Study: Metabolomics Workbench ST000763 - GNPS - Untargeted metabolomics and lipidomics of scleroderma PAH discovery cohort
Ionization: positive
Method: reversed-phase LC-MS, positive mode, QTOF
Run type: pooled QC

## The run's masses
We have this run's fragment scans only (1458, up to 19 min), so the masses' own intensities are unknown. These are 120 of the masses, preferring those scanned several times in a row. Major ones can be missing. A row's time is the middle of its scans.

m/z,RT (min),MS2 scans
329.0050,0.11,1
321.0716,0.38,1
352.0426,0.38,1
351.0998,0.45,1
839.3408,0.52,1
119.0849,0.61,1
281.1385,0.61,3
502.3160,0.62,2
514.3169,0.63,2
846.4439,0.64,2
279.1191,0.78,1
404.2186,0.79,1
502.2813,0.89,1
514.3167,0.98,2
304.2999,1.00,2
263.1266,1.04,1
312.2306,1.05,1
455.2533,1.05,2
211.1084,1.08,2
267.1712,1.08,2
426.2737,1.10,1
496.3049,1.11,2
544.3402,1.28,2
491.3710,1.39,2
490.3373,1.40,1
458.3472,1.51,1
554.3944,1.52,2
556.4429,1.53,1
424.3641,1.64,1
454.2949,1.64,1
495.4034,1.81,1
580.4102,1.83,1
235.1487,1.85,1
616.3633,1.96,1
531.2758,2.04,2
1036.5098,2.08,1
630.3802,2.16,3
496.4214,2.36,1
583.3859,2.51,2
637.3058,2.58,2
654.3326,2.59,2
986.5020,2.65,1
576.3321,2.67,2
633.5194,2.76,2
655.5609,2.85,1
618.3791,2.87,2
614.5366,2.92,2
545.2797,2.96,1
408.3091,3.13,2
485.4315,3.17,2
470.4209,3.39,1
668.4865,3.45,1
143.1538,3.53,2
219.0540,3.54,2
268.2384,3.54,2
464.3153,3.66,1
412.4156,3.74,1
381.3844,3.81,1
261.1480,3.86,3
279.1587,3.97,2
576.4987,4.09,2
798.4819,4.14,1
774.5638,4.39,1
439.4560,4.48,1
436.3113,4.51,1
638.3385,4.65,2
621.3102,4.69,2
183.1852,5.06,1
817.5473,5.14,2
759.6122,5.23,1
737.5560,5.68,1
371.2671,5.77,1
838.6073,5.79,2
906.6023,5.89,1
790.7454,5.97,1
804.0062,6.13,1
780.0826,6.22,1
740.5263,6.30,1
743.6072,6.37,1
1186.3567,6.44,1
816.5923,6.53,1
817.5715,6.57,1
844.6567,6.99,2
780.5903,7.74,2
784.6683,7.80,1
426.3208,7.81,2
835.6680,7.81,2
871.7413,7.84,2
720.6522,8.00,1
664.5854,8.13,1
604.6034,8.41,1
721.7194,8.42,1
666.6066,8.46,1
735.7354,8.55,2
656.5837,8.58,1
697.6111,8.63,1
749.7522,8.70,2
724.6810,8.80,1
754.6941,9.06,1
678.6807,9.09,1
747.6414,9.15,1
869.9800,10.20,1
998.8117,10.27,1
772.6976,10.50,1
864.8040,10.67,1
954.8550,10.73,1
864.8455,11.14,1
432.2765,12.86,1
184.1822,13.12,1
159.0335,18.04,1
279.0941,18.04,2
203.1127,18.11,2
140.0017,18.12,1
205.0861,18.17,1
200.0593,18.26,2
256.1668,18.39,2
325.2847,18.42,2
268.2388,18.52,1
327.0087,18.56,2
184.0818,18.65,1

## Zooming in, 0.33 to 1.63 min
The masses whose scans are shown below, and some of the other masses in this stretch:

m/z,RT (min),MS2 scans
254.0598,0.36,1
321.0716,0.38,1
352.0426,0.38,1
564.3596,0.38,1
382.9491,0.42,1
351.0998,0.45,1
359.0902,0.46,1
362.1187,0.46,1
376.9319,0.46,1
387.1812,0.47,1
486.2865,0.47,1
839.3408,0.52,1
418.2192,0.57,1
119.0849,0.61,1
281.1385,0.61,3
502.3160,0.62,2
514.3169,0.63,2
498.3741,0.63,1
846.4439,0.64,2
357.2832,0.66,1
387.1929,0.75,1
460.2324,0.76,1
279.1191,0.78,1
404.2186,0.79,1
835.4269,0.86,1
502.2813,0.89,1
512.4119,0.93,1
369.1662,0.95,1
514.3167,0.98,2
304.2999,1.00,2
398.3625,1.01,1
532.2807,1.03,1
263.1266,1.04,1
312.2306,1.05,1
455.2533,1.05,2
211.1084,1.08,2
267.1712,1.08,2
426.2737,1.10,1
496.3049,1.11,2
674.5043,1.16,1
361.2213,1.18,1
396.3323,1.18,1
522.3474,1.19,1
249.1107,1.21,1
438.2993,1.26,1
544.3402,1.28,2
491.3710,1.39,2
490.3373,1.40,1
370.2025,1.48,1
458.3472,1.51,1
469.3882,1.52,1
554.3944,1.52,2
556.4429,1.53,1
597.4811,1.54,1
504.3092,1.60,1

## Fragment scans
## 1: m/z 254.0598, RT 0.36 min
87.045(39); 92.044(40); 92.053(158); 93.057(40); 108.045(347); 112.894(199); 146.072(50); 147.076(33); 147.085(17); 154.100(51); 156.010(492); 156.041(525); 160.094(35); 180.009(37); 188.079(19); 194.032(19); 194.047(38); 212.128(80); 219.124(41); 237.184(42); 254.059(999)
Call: Ion formula C10H12N3O3S+; adduct and structure open. This scan alone may not settle the call.

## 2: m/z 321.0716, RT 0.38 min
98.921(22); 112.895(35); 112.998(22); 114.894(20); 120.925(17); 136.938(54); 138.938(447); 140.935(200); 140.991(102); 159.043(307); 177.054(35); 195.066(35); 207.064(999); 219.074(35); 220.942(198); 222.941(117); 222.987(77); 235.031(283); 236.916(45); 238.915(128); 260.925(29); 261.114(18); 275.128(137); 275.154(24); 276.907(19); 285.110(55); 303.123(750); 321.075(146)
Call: Ion formula probably C17H16ClO4+. What was isolated is the M+2 isotope of that ion.

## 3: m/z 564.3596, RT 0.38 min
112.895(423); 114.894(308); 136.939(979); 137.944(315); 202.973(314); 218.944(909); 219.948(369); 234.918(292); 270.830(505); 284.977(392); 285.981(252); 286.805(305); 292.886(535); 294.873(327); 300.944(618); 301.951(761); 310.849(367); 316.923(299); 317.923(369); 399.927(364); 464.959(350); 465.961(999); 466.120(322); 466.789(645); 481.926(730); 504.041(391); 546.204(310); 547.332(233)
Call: Mass differences fit NH3 to 547.332. Ion formula probably C24H54NO13+. This scan alone may not settle the call. Much of the strong signal is not assigned to this ion.

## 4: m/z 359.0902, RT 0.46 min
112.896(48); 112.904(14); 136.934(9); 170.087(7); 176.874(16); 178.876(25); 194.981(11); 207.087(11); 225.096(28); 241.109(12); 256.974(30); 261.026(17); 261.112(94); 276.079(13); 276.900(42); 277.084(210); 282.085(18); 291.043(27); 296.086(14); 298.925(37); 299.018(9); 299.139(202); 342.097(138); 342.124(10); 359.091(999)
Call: Ion formula probably C17H20KO6+. This ion alone may not settle the call.

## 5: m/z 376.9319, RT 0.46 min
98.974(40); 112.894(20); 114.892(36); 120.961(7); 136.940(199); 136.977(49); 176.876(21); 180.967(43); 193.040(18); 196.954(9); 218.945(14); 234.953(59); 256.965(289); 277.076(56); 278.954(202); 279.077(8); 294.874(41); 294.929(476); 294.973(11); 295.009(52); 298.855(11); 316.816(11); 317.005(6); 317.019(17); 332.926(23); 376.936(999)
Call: Likely inorganic or metal-containing ion. Confidence 0.80.

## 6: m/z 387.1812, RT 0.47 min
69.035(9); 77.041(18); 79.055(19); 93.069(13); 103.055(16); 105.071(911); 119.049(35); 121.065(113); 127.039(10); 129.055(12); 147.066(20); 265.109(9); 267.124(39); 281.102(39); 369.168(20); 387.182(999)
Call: Assigned ions: 267.124 C14H19O5+, 121.065 C8H9O+, 105.071 C8H9+. Ion formula C22H27O6+; adduct and structure open. Confidence 0.99.

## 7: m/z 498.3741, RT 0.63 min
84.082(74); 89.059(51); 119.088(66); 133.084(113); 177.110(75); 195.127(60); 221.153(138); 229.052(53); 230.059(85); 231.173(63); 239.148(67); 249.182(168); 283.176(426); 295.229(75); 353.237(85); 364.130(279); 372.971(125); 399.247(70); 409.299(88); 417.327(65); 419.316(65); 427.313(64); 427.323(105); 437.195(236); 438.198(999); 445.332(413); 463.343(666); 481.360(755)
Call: Low-mass fragments fit 89.059 C4H9O2+, 84.082 C5H10N+.

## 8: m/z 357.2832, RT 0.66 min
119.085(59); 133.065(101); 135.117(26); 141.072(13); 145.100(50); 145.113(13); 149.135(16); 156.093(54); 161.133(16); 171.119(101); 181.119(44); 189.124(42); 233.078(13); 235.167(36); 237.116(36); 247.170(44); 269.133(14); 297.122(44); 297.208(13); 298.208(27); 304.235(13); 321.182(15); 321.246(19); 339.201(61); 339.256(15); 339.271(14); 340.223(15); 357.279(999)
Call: Mass differences fit H2O to 339.271, C3H9N to 298.208. Low-mass fragments fit 135.117 C10H15+.

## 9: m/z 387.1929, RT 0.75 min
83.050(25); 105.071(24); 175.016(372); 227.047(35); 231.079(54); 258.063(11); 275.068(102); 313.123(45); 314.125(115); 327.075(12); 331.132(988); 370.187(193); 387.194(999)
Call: Mass differences fit C4H8 to 331.132. Ion formula probably C21H27N2O5+. This scan alone may not settle the call. Confidence 0.69.

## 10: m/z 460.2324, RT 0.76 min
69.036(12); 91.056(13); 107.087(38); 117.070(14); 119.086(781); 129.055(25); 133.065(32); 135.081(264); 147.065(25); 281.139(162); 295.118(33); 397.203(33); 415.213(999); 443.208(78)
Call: Peaks explained: 415.213 C24H31O6+, 281.139 C15H21O5+, 135.081 C9H11O+, 119.086 C9H11+. Ion C25H34NO7+, likely [M+NH4]+ of C25H30O7; structure open. Confidence 0.94.

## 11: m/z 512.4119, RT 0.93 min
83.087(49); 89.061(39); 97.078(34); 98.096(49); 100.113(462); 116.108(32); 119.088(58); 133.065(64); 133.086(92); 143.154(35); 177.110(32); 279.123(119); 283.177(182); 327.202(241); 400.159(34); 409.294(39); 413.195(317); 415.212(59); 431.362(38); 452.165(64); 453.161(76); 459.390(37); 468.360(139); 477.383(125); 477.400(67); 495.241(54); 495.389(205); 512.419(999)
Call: Low-mass fragments fit 143.154 C8H19N2+, 100.113 C6H14N+, 98.096 C6H12N+, 89.061 C4H9O2+, 83.087 C6H11+.

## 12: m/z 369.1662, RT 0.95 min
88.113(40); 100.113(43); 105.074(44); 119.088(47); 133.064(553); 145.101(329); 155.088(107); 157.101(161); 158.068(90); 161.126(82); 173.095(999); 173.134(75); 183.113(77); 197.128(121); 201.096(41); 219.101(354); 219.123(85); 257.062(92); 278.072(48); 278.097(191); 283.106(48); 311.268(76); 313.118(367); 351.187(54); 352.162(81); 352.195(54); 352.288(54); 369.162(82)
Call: Low-mass fragments fit 173.134 C13H17+, 157.101 C12H13+, 145.101 C11H13+. Ranked ion formulas (unconfirmed): C17H25N2O7+ 0.19.

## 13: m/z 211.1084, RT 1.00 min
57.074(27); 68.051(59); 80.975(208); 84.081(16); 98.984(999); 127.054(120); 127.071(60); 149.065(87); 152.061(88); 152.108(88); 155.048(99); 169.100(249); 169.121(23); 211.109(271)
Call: Ion formula probably C8H20O4P+. This scan alone may not settle the call. Confidence 0.69.
Ranked candidates for C8H19O4P [M+H]+: Di-n-butyl phosphate, CCCCOP(=O)(O)OCCCC: 24%; something else: 76%

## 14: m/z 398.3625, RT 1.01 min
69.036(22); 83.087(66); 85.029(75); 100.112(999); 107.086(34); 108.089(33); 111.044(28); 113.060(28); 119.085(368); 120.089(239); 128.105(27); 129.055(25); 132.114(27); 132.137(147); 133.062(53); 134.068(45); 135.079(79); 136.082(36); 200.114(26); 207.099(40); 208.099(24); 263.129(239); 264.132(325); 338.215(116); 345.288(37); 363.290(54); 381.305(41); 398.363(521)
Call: Ion formula C24H48NO3+; adduct and structure open. Confidence 0.98.

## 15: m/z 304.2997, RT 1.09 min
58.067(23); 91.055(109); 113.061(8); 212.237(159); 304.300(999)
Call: Assigned product ions: 212.237 C14H30N+, 91.055 C7H7+. Benzododecinium, CCCCCCCCCCCC[N+](C)(C)Cc1ccccc1 or a close isomer (C21H38N, [M]+). Confidence 0.97. Class: Benzene and substituted derivatives.

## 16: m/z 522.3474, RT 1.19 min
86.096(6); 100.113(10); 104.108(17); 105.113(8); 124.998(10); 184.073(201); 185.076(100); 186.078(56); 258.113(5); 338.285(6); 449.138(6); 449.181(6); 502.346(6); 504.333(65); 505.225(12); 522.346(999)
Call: Mass differences fit H2O to 504.333. Ion formula probably C26H51NO7P+. What was isolated is the M+2 isotope of that ion.

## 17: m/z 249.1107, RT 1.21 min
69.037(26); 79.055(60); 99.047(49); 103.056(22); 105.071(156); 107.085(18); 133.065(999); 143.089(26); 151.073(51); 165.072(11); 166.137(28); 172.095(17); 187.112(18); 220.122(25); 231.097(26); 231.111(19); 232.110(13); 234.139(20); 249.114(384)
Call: Assigned product ions: 133.065 C9H9O+, 105.071 C8H9+, 79.055 C6H7+. Ion formula C14H17O4+; adduct and structure open. Confidence 1.00.

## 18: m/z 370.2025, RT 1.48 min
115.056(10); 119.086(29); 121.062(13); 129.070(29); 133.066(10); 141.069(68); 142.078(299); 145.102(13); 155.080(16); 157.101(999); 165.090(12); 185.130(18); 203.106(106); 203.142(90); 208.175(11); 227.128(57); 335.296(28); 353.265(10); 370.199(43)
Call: Ion formula probably C22H28NO4+. This ion alone may not settle the call. Confidence 0.72.

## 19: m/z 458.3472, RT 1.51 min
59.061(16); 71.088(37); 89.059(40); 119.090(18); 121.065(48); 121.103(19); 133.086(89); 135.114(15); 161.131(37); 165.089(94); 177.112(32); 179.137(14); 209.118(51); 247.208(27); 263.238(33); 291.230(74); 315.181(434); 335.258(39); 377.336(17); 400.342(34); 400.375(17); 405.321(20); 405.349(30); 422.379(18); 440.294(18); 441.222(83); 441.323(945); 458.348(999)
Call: Ion C25H48NO6+, likely [M+NH4]+ of C25H44O6; structure open. Confidence 0.97. Class: Benzene and substituted derivatives.
Ranked candidates for C25H44O6 [M+NH4]+: CCCCCCC(C)(C)c1ccc(OCCOCCOCCOCCOCCO)cc1: 50%; CCCCCCCCCc1ccc(OCCOCCOCCOCCOCCO)cc1: 6%; CCC(C)CCC(CC)c1ccc(OCCOCCOCCOCCOCCO)cc1: 4%; CCCCCC(C)(CC)c1ccc(OCCOCCOCCOCCOCCO)cc1: 4%; something else: 36%

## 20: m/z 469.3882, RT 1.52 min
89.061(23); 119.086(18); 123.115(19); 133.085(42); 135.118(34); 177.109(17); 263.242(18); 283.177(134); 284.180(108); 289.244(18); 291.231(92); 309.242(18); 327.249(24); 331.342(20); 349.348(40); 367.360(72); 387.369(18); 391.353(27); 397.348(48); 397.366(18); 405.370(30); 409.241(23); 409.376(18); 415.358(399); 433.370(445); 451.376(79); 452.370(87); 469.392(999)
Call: Mass differences fit H2O to 451.376, 3 H2O to 415.358. Assigned ions: 451.376 C28H51O4+, 433.370 C28H49O3+, 415.358 C28H47O2+. Ion formula probably C28H53O5+. Confidence 0.59.

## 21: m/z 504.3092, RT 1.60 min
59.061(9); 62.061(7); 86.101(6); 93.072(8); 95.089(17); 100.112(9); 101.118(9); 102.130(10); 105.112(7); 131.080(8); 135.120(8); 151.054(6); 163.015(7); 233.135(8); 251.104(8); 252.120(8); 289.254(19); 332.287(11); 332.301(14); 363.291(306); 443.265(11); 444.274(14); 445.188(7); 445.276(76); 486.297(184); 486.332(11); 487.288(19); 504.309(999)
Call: Fragments are those of a lysophosphatidylethanolamine. Mass fits LPE 20:3, C25H46NO7P, as [M+H]+.

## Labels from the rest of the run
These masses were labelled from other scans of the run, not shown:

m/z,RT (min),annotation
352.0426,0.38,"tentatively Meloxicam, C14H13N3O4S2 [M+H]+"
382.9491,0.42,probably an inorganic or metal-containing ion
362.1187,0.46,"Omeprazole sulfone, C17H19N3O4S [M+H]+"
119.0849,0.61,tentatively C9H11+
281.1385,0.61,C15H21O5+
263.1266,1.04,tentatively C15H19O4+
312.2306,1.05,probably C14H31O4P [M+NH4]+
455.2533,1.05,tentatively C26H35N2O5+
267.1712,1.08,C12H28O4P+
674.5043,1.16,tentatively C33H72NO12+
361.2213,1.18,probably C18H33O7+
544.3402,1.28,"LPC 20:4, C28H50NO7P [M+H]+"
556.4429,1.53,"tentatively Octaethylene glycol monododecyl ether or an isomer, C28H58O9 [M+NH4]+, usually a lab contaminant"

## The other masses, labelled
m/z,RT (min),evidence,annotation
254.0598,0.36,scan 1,probably C10H12N3O3S+
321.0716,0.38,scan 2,perhaps an isotope peak of C17H16ClO4+
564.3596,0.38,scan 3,tentatively C24H54NO13+ (the spectrum may be mixed)
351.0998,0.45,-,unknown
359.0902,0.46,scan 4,tentatively C17H20KO6+
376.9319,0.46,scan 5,probably an inorganic or metal-containing ion
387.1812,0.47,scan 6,C22H27O6+
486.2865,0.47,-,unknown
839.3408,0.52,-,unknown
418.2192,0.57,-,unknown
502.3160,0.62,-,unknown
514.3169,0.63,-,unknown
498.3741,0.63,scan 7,unknown
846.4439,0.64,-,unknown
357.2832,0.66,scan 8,unknown
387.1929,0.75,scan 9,tentatively C21H27N2O5+
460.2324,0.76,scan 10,probably C25H30O7 [M+NH4]+
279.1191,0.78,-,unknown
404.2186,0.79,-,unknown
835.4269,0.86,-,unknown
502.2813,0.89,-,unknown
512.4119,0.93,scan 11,unknown
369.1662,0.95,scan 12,unknown
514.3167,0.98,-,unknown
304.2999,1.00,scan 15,"Benzododecinium or an isomer, C21H38N [M]+, usually a lab contaminant"
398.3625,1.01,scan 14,C24H48NO3+
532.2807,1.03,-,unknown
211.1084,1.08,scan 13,tentatively C8H20O4P+
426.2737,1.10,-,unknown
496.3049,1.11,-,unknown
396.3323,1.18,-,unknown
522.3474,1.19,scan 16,perhaps an isotope peak of C26H51NO7P+
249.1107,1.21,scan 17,C14H17O4+
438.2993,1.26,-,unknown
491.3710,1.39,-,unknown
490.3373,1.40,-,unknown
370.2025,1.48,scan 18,tentatively C22H28NO4+
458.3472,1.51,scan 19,probably C25H44O6 [M+NH4]+
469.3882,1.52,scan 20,tentatively C28H53O5+
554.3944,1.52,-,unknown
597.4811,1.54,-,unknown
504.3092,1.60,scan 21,"LPE 20:3, C25H46NO7P [M+H]+"